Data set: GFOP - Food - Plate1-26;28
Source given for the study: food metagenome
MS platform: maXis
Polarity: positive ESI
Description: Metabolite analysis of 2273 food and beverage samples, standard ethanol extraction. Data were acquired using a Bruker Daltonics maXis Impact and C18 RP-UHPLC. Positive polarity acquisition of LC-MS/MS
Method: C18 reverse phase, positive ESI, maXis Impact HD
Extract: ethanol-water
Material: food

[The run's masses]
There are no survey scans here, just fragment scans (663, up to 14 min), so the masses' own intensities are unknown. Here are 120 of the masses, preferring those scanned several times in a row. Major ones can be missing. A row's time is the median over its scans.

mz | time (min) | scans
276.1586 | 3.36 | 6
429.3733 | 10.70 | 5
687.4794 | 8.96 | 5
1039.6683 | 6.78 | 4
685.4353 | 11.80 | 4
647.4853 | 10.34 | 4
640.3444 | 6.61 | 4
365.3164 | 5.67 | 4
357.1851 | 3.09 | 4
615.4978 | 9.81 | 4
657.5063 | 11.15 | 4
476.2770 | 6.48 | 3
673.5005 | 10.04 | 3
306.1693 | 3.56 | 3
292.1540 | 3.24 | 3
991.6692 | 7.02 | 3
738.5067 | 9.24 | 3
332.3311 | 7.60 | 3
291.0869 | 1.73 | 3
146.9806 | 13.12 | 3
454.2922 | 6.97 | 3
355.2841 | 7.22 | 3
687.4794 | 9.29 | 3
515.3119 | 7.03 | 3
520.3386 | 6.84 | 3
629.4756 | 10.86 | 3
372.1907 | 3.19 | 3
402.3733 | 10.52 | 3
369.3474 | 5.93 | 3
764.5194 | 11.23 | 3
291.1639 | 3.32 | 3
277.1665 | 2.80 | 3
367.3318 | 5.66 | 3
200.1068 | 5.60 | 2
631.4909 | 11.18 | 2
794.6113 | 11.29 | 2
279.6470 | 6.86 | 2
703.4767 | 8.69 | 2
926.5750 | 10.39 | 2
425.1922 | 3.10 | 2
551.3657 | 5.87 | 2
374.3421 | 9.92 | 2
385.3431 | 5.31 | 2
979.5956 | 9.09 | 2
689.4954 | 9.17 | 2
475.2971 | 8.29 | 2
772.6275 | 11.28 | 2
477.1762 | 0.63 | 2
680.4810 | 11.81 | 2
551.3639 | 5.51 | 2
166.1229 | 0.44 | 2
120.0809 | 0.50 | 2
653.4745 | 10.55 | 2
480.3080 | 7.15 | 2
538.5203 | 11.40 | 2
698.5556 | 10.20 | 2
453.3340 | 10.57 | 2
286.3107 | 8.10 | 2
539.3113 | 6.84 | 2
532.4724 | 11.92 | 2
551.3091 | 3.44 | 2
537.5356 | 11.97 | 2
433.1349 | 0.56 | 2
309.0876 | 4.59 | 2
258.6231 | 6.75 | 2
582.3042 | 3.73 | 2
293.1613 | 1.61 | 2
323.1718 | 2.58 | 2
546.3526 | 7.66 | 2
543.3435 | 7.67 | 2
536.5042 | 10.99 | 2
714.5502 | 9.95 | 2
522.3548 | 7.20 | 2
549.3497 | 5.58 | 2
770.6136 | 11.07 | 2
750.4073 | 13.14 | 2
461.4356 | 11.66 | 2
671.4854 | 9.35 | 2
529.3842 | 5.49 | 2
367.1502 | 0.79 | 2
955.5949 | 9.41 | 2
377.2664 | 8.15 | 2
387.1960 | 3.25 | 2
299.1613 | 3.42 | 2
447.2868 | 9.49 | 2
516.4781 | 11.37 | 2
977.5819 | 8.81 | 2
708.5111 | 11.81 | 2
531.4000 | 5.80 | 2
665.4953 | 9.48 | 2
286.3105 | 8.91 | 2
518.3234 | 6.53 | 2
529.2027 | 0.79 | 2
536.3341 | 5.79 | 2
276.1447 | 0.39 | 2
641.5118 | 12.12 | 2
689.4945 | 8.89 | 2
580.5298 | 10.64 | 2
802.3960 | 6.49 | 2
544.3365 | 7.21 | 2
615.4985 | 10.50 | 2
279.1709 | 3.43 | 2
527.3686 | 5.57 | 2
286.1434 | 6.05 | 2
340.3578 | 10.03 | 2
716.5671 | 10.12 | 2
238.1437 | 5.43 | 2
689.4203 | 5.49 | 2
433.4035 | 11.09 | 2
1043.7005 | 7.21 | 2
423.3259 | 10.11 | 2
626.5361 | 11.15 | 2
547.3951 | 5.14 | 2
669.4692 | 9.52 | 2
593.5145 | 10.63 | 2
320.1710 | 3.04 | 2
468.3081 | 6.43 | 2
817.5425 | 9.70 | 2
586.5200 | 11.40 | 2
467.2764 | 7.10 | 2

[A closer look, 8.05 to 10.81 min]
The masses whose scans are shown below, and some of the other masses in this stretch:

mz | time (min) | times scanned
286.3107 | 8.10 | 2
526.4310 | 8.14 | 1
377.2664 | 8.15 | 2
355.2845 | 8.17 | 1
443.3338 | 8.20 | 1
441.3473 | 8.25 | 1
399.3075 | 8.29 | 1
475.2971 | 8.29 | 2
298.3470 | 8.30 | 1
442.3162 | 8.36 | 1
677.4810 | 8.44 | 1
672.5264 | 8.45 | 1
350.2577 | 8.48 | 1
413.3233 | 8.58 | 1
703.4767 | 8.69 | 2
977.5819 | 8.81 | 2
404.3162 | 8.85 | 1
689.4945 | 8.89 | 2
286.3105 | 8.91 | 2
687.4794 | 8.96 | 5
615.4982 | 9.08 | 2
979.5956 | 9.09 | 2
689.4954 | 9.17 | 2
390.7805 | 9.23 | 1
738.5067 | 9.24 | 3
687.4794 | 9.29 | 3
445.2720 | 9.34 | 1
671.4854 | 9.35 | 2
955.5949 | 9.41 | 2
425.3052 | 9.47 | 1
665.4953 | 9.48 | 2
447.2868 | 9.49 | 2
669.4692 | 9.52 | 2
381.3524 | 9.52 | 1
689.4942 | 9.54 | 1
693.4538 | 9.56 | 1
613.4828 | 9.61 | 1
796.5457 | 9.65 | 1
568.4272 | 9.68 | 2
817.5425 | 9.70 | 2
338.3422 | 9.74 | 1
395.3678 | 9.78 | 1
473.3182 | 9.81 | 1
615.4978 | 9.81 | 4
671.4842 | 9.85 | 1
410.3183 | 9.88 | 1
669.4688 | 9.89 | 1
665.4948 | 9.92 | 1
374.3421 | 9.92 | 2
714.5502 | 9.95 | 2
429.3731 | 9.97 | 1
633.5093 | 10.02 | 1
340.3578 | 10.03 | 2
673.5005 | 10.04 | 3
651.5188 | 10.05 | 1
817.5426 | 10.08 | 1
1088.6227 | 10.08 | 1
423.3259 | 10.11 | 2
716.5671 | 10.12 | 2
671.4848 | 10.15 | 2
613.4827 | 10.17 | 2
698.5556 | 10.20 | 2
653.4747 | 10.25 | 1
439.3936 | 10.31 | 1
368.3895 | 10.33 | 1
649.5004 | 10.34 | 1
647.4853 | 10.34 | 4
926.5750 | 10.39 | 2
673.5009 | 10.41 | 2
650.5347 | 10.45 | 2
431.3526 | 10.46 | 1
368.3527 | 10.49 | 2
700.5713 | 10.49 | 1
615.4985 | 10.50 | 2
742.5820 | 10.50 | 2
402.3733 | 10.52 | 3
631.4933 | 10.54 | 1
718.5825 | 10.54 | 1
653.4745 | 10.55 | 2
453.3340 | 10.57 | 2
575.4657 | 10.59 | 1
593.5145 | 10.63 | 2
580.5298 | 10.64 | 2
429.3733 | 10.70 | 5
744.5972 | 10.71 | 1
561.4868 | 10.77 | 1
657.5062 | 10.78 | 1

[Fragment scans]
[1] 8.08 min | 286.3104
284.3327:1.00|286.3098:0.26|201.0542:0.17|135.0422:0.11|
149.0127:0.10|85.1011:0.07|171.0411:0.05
Ion formula C18H40NO+; adduct and structure open. This scan alone may not settle the call. Much of the strong signal is not assigned to this ion.

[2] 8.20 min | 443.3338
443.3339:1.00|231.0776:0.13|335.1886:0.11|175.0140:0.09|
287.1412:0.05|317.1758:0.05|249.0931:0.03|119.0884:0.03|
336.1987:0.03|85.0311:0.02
Ion formula C23H48NaO6+; adduct and structure open. Another ion of the same compound would help confirm this.

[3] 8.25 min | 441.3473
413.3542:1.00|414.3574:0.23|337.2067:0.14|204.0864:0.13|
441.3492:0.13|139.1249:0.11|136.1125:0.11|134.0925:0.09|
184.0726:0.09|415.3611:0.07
Fragments: 413.3542 C27H45N2O+, 136.1125 C9H14N+. Best ion formula, uncertain: C28H45N2O2+.

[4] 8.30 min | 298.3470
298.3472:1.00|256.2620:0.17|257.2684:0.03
Best ion formula, uncertain: C20H44N+.

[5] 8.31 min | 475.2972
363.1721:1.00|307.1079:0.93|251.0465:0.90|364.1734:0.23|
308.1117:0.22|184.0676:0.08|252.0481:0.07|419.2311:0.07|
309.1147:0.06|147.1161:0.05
Fragment formulas: 363.1721 C20H28O4P+, 307.1079 C16H20O4P+. Ion C28H44O4P+, likely [M+H]+ of C28H43O4P; structure open.

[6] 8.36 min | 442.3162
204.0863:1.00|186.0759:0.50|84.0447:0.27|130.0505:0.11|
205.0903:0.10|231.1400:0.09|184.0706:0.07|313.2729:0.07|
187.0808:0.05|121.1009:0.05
Assigned ions: 313.2729 C19H37O3+, 204.0863 C8H14NO5+, 186.0759 C8H12NO4+, 130.0505 C5H8NO3+, 121.1009 C9H13+, 84.0447 C4H6NO+. [M+H]+ of C24H43NO6; a weak lead is CCCCCCCCCCCCCCCC(=O)OCC(O)COC(=O)C1CCC(=O)N1 or something close to it.

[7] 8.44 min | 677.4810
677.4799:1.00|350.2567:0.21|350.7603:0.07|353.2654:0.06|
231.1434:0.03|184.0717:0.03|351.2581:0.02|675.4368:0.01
Ion C34H70NaO11+, likely [M+Na]+ of C34H70O11; structure open. Another ion of the same compound would help confirm this.

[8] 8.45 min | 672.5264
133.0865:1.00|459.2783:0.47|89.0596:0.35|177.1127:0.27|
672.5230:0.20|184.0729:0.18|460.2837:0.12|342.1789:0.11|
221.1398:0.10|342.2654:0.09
Comes out with scan 7, and the two masses fit one molecule, C34H70O11, as [M+Na]+ there and [M+NH4]+ here. So this ion is probably C34H74NO11+.
Chance of each structure for C34H70O11 [M+NH4]+: CCCCCCCCCCCCCCOCCOCCOCCOCCOCCOCCOCCOCCOCCOCCO, p=0.49; not listed, p=0.51

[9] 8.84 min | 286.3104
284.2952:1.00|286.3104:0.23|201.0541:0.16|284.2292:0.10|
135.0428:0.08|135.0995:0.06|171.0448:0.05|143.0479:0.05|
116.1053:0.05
Ion formula C18H40NO+; adduct and structure open. This scan alone may not settle the call.

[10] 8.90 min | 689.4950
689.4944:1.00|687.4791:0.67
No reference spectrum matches. Formula candidates: C39H70NaO8+, score 0.31.

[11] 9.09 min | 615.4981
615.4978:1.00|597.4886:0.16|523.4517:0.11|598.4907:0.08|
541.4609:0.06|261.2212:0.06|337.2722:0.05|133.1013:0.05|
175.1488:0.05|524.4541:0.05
Fragments: 597.4886 C39H65O4+, 541.4609 C36H61O3+, 523.4517 C36H59O2+, 337.2722 C21H37O3+, 261.2212 C18H29O+, 133.1013 C10H13+. Best ion formula, uncertain: C39H67O5+.

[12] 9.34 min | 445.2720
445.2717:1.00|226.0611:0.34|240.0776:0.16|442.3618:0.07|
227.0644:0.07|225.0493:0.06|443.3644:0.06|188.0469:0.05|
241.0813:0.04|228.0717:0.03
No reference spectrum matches. Formula candidates: C22H41N2O5S+, score 0.09.

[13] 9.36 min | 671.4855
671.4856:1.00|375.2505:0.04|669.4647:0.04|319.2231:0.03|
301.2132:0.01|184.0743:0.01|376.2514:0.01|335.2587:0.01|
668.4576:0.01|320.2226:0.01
Best ion formula, uncertain: C39H68NaO7+. This scan alone may not settle the call.

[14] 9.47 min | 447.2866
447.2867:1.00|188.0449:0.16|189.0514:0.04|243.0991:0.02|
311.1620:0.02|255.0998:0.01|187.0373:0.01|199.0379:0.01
Fragments: 311.1620 C18H24NaO3+, 255.0998 C14H16NaO3+, 243.0991 C13H16NaO3+, 199.0379 C12H7O3+, 189.0514 C9H10NaO3+, 187.0373 C9H8NaO3+. Ion C28H40NaO3+, likely [M+Na]+ of C28H40O3; structure open.
Chance of each structure for C28H40O3 [M+Na]+: COC1=CC(=O)C(C)=C(CC=C(C)CCC=C(C)CCC=C(C)CCC=C(C)C)C1=O, p=0.26; not listed, p=0.74

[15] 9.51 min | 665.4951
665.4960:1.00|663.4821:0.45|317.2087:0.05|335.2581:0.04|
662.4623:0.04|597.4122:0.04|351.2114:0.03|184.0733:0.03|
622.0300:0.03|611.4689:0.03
Best ion formula, uncertain: C37H70NaO8+. This scan alone may not settle the call.

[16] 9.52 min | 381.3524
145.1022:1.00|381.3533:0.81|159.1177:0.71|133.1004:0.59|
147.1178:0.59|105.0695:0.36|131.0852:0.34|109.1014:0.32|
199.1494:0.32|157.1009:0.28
Fragments: 159.1177 C12H15+, 147.1178 C11H15+, 133.1004 C10H13+, 105.0695 C8H9+. Ion formula C28H45+; adduct and structure open.

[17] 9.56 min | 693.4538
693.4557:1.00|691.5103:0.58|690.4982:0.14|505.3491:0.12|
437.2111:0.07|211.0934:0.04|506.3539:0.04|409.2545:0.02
Ion formula C37H66NaO10+; adduct and structure open. This scan alone may not settle the call.

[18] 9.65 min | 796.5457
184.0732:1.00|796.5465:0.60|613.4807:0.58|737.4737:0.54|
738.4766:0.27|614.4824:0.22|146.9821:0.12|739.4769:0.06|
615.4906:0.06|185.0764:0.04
Assigned product ions: 737.4737 C39H71NaO9P+, 146.9821 C2H5NaO4P+. Best ion formula, uncertain: C42H80NNaO9P+.

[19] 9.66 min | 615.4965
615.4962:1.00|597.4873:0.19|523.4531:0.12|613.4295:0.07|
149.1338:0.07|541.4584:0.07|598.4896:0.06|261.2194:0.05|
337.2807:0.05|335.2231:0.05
Assigned ions: 597.4873 C39H65O4+, 523.4531 C36H59O2+. Ion C39H67O5+, likely [M+H]+ of C39H66O5; structure open.

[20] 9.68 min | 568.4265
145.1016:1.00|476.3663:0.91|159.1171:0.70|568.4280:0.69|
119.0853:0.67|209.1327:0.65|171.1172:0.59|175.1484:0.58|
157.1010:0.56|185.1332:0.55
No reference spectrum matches. Formula candidates: C38H54N3O+, score 0.09. By mass alone: 171.1172 C13H15+, 159.1171 C12H15+, 157.1010 C12H13+, 145.1016 C11H13+, 119.0853 C9H11+.

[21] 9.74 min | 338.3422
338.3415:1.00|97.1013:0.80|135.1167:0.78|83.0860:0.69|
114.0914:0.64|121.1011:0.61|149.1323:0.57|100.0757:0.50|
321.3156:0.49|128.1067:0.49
Assigned product ions: 149.1323 C11H17+, 135.1167 C10H15+, 121.1011 C9H13+, 114.0914 C6H12NO+, 97.1013 C7H13+, 83.0860 C6H11+. Ion C22H44NO+, likely [M+H]+ of C22H43NO; structure open.

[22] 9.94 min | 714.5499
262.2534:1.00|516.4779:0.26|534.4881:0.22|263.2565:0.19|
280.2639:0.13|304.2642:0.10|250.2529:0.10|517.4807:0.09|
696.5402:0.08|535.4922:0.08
Peaks explained: 534.4881 C34H64NO3+, 516.4779 C34H62NO2+, 304.2642 C20H34NO+, 280.2639 C18H34NO+, 262.2534 C18H32N+, 250.2529 C17H32N+. Tentatively the lipid HexCer 34:2;O3 (C40H75NO9, [M+H]+).

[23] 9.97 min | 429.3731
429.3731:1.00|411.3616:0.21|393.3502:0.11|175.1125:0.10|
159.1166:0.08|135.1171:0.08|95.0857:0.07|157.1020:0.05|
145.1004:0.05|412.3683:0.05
Assigned ions: 411.3616 C29H47O+, 393.3502 C29H45+, 175.1125 C12H15O+. Ion C29H49O2+, likely [M+H]+ of C29H48O2; structure open.
Chance of each structure for C29H48O2 [M+H]+: CCC(CCC(C)C1CCC2C3C(=O)C=C4CC(O)CCC4(C)C3CCC12C)C(C)C, p=0.12; CCC(CCC(C)C1CCC2C3C(C=O)=C4CC(O)CCC4(C)C3CCC12C)C(C)C, p=0.08; Stigmastane-3,6-dione, CCC(CCC(C)C1CCC2C3CC(=O)C4CC(=O)CCC4(C)C3CCC12C)C(C)C, p=0.04; not listed, p=0.76

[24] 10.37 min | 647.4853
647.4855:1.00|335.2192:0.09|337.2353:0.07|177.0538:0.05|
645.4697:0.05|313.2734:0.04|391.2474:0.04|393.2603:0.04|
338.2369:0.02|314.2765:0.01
Peaks explained: 337.2353 C18H34NaO4+, 335.2192 C18H32NaO4+. Best ion formula, uncertain: C37H68NaO7+.

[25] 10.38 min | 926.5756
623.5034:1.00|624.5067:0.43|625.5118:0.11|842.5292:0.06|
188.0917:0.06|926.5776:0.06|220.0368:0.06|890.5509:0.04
Fragment formulas: 890.5509 C49H81NO11P+, 220.0368 C7H11NO5P+, 188.0917 C8H14NO4+. [M+H]+ of C49H84NO13P; a weak lead is CCC=CCC=CCC=CCC=CCC=CCC=CCCC(=O)OC(COC(=O)CCCCCCCCCCCCCCC)COP(=O)(O)OCCNCC1(O)OCC(O)C(O)C1O or something close to it.

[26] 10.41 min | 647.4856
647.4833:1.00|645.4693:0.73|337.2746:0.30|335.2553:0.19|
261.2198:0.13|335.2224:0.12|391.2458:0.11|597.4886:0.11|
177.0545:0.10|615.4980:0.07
Best ion formula, uncertain: C37H68NaO7+. This scan alone may not settle the call.

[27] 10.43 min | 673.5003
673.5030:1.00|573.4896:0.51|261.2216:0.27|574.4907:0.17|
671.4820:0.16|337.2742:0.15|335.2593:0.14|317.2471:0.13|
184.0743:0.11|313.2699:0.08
Best ion formula, uncertain: C39H70NaO7+.

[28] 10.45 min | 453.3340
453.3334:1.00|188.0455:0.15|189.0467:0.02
Best ion formula, uncertain: C28H46NaO3+. Another ion of the same compound would help confirm this.

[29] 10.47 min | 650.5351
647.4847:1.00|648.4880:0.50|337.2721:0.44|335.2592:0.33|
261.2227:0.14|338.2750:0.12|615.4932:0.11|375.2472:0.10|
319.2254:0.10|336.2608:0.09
Best ion formula, uncertain: C39H72NO6+. Another ion of the same compound would help confirm this. Much of the strong signal is not assigned to this ion.

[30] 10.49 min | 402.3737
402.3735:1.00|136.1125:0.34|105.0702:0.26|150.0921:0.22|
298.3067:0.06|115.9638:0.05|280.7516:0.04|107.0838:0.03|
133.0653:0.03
Peaks explained: 150.0921 C9H12NO+, 136.1125 C9H14N+, 105.0702 C8H9+. Ion C27H48NO+, likely [M+H]+ of C27H47NO; structure open.
Chance of each structure for C27H47NO [M+H]+: CCCCCCCCCCCCCCCCCC(=O)N(C)CCc1ccccc1 (in silico), p=0.22; not listed, p=0.78

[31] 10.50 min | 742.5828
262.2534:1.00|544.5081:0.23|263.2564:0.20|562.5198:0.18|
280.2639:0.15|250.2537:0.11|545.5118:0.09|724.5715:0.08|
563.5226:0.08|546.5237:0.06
Fragment formulas: 724.5715 C42H78NO8+, 562.5198 C36H68NO3+, 544.5081 C36H66NO2+, 280.2639 C18H34NO+, 262.2534 C18H32N+, 250.2537 C17H32N+. Ion C42H80NO9+, likely [M+H]+ of C42H79NO9; structure open.

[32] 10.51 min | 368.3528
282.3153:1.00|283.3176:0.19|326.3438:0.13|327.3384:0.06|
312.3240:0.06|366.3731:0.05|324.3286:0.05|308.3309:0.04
Best ion formula, uncertain: C23H46NO2+. This scan alone may not settle the call.

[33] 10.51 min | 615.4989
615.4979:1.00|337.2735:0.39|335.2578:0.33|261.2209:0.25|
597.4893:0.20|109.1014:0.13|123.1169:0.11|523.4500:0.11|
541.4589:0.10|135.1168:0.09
Assigned product ions: 597.4893 C39H65O4+, 337.2735 C21H37O3+, 335.2578 C21H35O3+, 261.2209 C18H29O+, 123.1169 C9H15+, 109.1014 C8H13+. Best ion formula, uncertain: C39H67O5+.

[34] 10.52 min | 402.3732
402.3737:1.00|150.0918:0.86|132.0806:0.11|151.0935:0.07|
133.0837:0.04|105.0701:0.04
Assigned product ions: 150.0918 C9H12NO+, 132.0806 C9H10N+, 105.0701 C8H9+. Ion C27H48NO+, likely [M+H]+ of C27H47NO; structure open.
Chance of each structure for C27H47NO [M+H]+: N-octadecyl-3-phenylpropanamide, CCCCCCCCCCCCCCCCCCNC(=O)CCc1ccccc1, p=0.18; CCCCCCCCCCCCCCCCCCNC(=O)c1ccc(CC)cc1 (in silico), p=0.11; not listed, p=0.71

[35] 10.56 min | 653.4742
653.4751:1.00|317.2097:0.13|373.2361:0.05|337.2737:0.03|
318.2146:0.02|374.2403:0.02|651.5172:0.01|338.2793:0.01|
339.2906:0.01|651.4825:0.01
Best ion formula, uncertain: C41H65O6+. This scan alone may not settle the call.

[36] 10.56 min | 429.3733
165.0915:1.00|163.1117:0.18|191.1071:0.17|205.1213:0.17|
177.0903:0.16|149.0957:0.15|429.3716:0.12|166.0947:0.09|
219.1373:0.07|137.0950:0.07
Fragment formulas: 205.1213 C13H17O2+, 191.1071 C12H15O2+, 177.0903 C11H13O2+, 165.0915 C10H13O2+, 163.1117 C11H15O+, 149.0957 C10H13O+. Ion formula C29H49O2+; adduct and structure open.

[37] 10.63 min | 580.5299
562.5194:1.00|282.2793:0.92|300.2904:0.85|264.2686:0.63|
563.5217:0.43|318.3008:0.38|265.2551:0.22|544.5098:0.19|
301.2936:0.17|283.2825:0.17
Peaks explained: 562.5194 C36H68NO3+, 300.2904 C18H38NO2+, 282.2793 C18H36NO+. Ion C36H70NO4+, likely [M+H]+ of C36H69NO4; structure open.

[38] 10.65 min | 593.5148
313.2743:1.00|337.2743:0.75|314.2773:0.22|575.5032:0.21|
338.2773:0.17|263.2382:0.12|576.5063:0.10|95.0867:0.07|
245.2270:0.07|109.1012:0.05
Best ion formula, uncertain: C37H69O5+.

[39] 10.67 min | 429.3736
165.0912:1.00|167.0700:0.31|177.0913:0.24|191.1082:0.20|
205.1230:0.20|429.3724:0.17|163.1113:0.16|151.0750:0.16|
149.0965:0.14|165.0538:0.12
Assigned product ions: 177.0913 C11H13O2+, 165.0912 C10H13O2+. Best ion formula, uncertain: C29H49O2+.

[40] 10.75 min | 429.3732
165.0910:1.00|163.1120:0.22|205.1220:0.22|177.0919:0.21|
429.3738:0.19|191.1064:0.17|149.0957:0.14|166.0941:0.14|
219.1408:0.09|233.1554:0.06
Fragments: 205.1220 C13H17O2+, 165.0910 C10H13O2+, 163.1120 C11H15O+. Ion formula C29H49O2+; adduct and structure open.

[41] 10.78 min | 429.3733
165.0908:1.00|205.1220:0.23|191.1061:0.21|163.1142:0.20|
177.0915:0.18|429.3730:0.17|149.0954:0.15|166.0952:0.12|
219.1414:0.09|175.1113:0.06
Ion formula C29H49O2+; adduct and structure open.
Chance of each structure: Cc1c(C)c2c(c(C)c1O)C=CC(C)(CCCC(C)CCCC(C)CCCC(C)C)O2 as [M+H]+, p=0.12; Tocopherylquinone, CC1=C(C)C(=O)C(CCC(C)(O)CCCC(C)CCCC(C)CCCC(C)C)=C(C)C1=O as [M+H-H2O]+, p=0.09; Cc1c(C)c2c(c(C)c1O)CCC(C)(CCCC(C)CCCC(C)CCCC(C)(C)O)O2 as [M+H-H2O]+, p=0.04; 13-hydroxy-alpha-tocopherol, Cc1c(C)c2c(c(C)c1O)CCC(C)(CCCC(C)CCCC(C)CCCC(C)CO)O2 as [M+H-H2O]+, p=0.03; not listed, p=0.72

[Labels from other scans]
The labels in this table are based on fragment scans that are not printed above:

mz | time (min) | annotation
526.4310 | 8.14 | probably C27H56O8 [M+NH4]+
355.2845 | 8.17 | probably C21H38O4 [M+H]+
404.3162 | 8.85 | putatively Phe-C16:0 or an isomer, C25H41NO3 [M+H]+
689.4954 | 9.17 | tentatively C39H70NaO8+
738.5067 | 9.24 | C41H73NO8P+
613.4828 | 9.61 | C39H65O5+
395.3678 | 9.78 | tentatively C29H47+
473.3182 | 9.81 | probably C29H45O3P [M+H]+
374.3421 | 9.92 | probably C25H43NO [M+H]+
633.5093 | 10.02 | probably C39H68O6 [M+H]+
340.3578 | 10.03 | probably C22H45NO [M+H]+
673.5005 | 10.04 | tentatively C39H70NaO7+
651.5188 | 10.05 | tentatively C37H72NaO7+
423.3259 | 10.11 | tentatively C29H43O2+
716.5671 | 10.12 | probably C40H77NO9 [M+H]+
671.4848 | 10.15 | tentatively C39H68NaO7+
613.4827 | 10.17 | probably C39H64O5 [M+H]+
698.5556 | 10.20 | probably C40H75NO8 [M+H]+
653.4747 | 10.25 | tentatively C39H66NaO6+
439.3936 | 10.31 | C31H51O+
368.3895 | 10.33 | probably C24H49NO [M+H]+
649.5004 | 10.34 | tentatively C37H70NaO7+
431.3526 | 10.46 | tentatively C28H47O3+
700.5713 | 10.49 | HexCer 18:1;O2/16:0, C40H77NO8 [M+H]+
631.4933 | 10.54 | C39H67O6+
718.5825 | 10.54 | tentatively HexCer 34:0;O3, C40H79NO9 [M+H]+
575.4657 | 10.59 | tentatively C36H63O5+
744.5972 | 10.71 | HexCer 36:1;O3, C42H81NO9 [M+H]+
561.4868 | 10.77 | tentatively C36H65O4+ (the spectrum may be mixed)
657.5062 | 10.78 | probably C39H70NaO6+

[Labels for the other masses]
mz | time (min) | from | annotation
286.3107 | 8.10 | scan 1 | probably C18H40NO+ (the spectrum may be mixed)
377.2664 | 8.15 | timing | probably [M+Na]+ of the molecule that gives 355.2845 (C21H38O4)
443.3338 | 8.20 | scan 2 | probably C23H48NaO6+
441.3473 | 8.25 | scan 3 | tentatively C28H45N2O2+
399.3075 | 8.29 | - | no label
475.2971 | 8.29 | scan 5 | probably C28H43O4P [M+H]+
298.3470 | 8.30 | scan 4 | tentatively C20H44N+
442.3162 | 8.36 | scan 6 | tentatively CCCCCCCCCCCCCCCC(=O)OCC(O)COC(=O)C1CCC(=O)N1 or an isomer, C24H43NO6 [M+H]+
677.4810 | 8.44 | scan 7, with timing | probably [M+Na]+ of the molecule that gives 672.5264 (C34H70O11)
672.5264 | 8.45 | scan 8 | probably C34H70O11 [M+NH4]+
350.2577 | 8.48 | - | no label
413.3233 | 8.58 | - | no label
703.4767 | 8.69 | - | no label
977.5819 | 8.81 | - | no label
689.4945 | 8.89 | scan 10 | no label
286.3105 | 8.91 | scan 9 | probably C18H40NO+
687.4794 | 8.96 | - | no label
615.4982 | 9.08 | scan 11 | tentatively C39H67O5+
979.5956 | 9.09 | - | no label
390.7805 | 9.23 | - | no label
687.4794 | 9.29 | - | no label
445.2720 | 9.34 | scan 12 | no label
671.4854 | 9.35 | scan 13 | tentatively C39H68NaO7+
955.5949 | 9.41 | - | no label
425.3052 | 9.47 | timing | probably [M+H]+ of the molecule that gives 447.2868 (C28H40O3)
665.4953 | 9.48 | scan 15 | tentatively C37H70NaO8+
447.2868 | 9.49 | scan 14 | probably C28H40O3 [M+Na]+
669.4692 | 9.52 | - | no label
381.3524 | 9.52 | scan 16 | C28H45+
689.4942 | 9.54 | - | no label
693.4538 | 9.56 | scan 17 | probably C37H66NaO10+
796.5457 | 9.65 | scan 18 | tentatively C42H80NNaO9P+
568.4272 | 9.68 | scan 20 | no label
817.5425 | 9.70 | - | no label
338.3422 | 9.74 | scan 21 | probably C22H43NO [M+H]+
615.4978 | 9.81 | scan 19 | probably C39H66O5 [M+H]+
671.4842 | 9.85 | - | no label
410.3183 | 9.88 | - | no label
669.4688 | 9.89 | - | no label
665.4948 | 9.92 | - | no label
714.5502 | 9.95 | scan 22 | tentatively HexCer 34:2;O3, C40H75NO9 [M+H]+
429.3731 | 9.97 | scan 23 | probably C29H48O2 [M+H]+
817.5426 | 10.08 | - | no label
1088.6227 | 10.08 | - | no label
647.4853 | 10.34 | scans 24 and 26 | tentatively C37H68NaO7+
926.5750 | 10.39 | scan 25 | tentatively CCC=CCC=CCC=CCC=CCC=CCC=CCCC(=O)OC(COC(=O)CCCCCCCCCCCCCCC)COP(=O)(O)OCCNCC1(O)OCC(O)C(O)C1O or an isomer, C49H84NO13P [M+H]+
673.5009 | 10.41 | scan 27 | tentatively C39H70NaO7+
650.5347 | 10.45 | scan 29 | tentatively C39H72NO6+ (the spectrum may be mixed)
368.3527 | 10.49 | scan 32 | tentatively C23H46NO2+
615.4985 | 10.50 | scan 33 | tentatively C39H67O5+
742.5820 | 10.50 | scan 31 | probably C42H79NO9 [M+H]+
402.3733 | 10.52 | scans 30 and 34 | probably C27H47NO [M+H]+
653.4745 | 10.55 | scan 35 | tentatively C41H65O6+
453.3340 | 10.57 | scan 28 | tentatively C28H46NaO3+
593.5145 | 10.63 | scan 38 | tentatively C37H69O5+
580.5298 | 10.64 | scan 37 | probably C36H69NO4 [M+H]+
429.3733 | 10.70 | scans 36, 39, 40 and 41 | C29H49O2+

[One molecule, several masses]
- At 8.17 min, 2 masses probably come from one molecule, C21H38O4: 355.2845 [M+H]+ and 377.2664 [M+Na]+.
- At 8.45 min, 2 masses probably come from one molecule, C34H70O11: 672.5264 [M+NH4]+ and 677.4810 [M+Na]+.
- At 9.49 min, 2 masses probably come from one molecule, C28H40O3: 447.2868 [M+Na]+ and 425.3052 [M+H]+.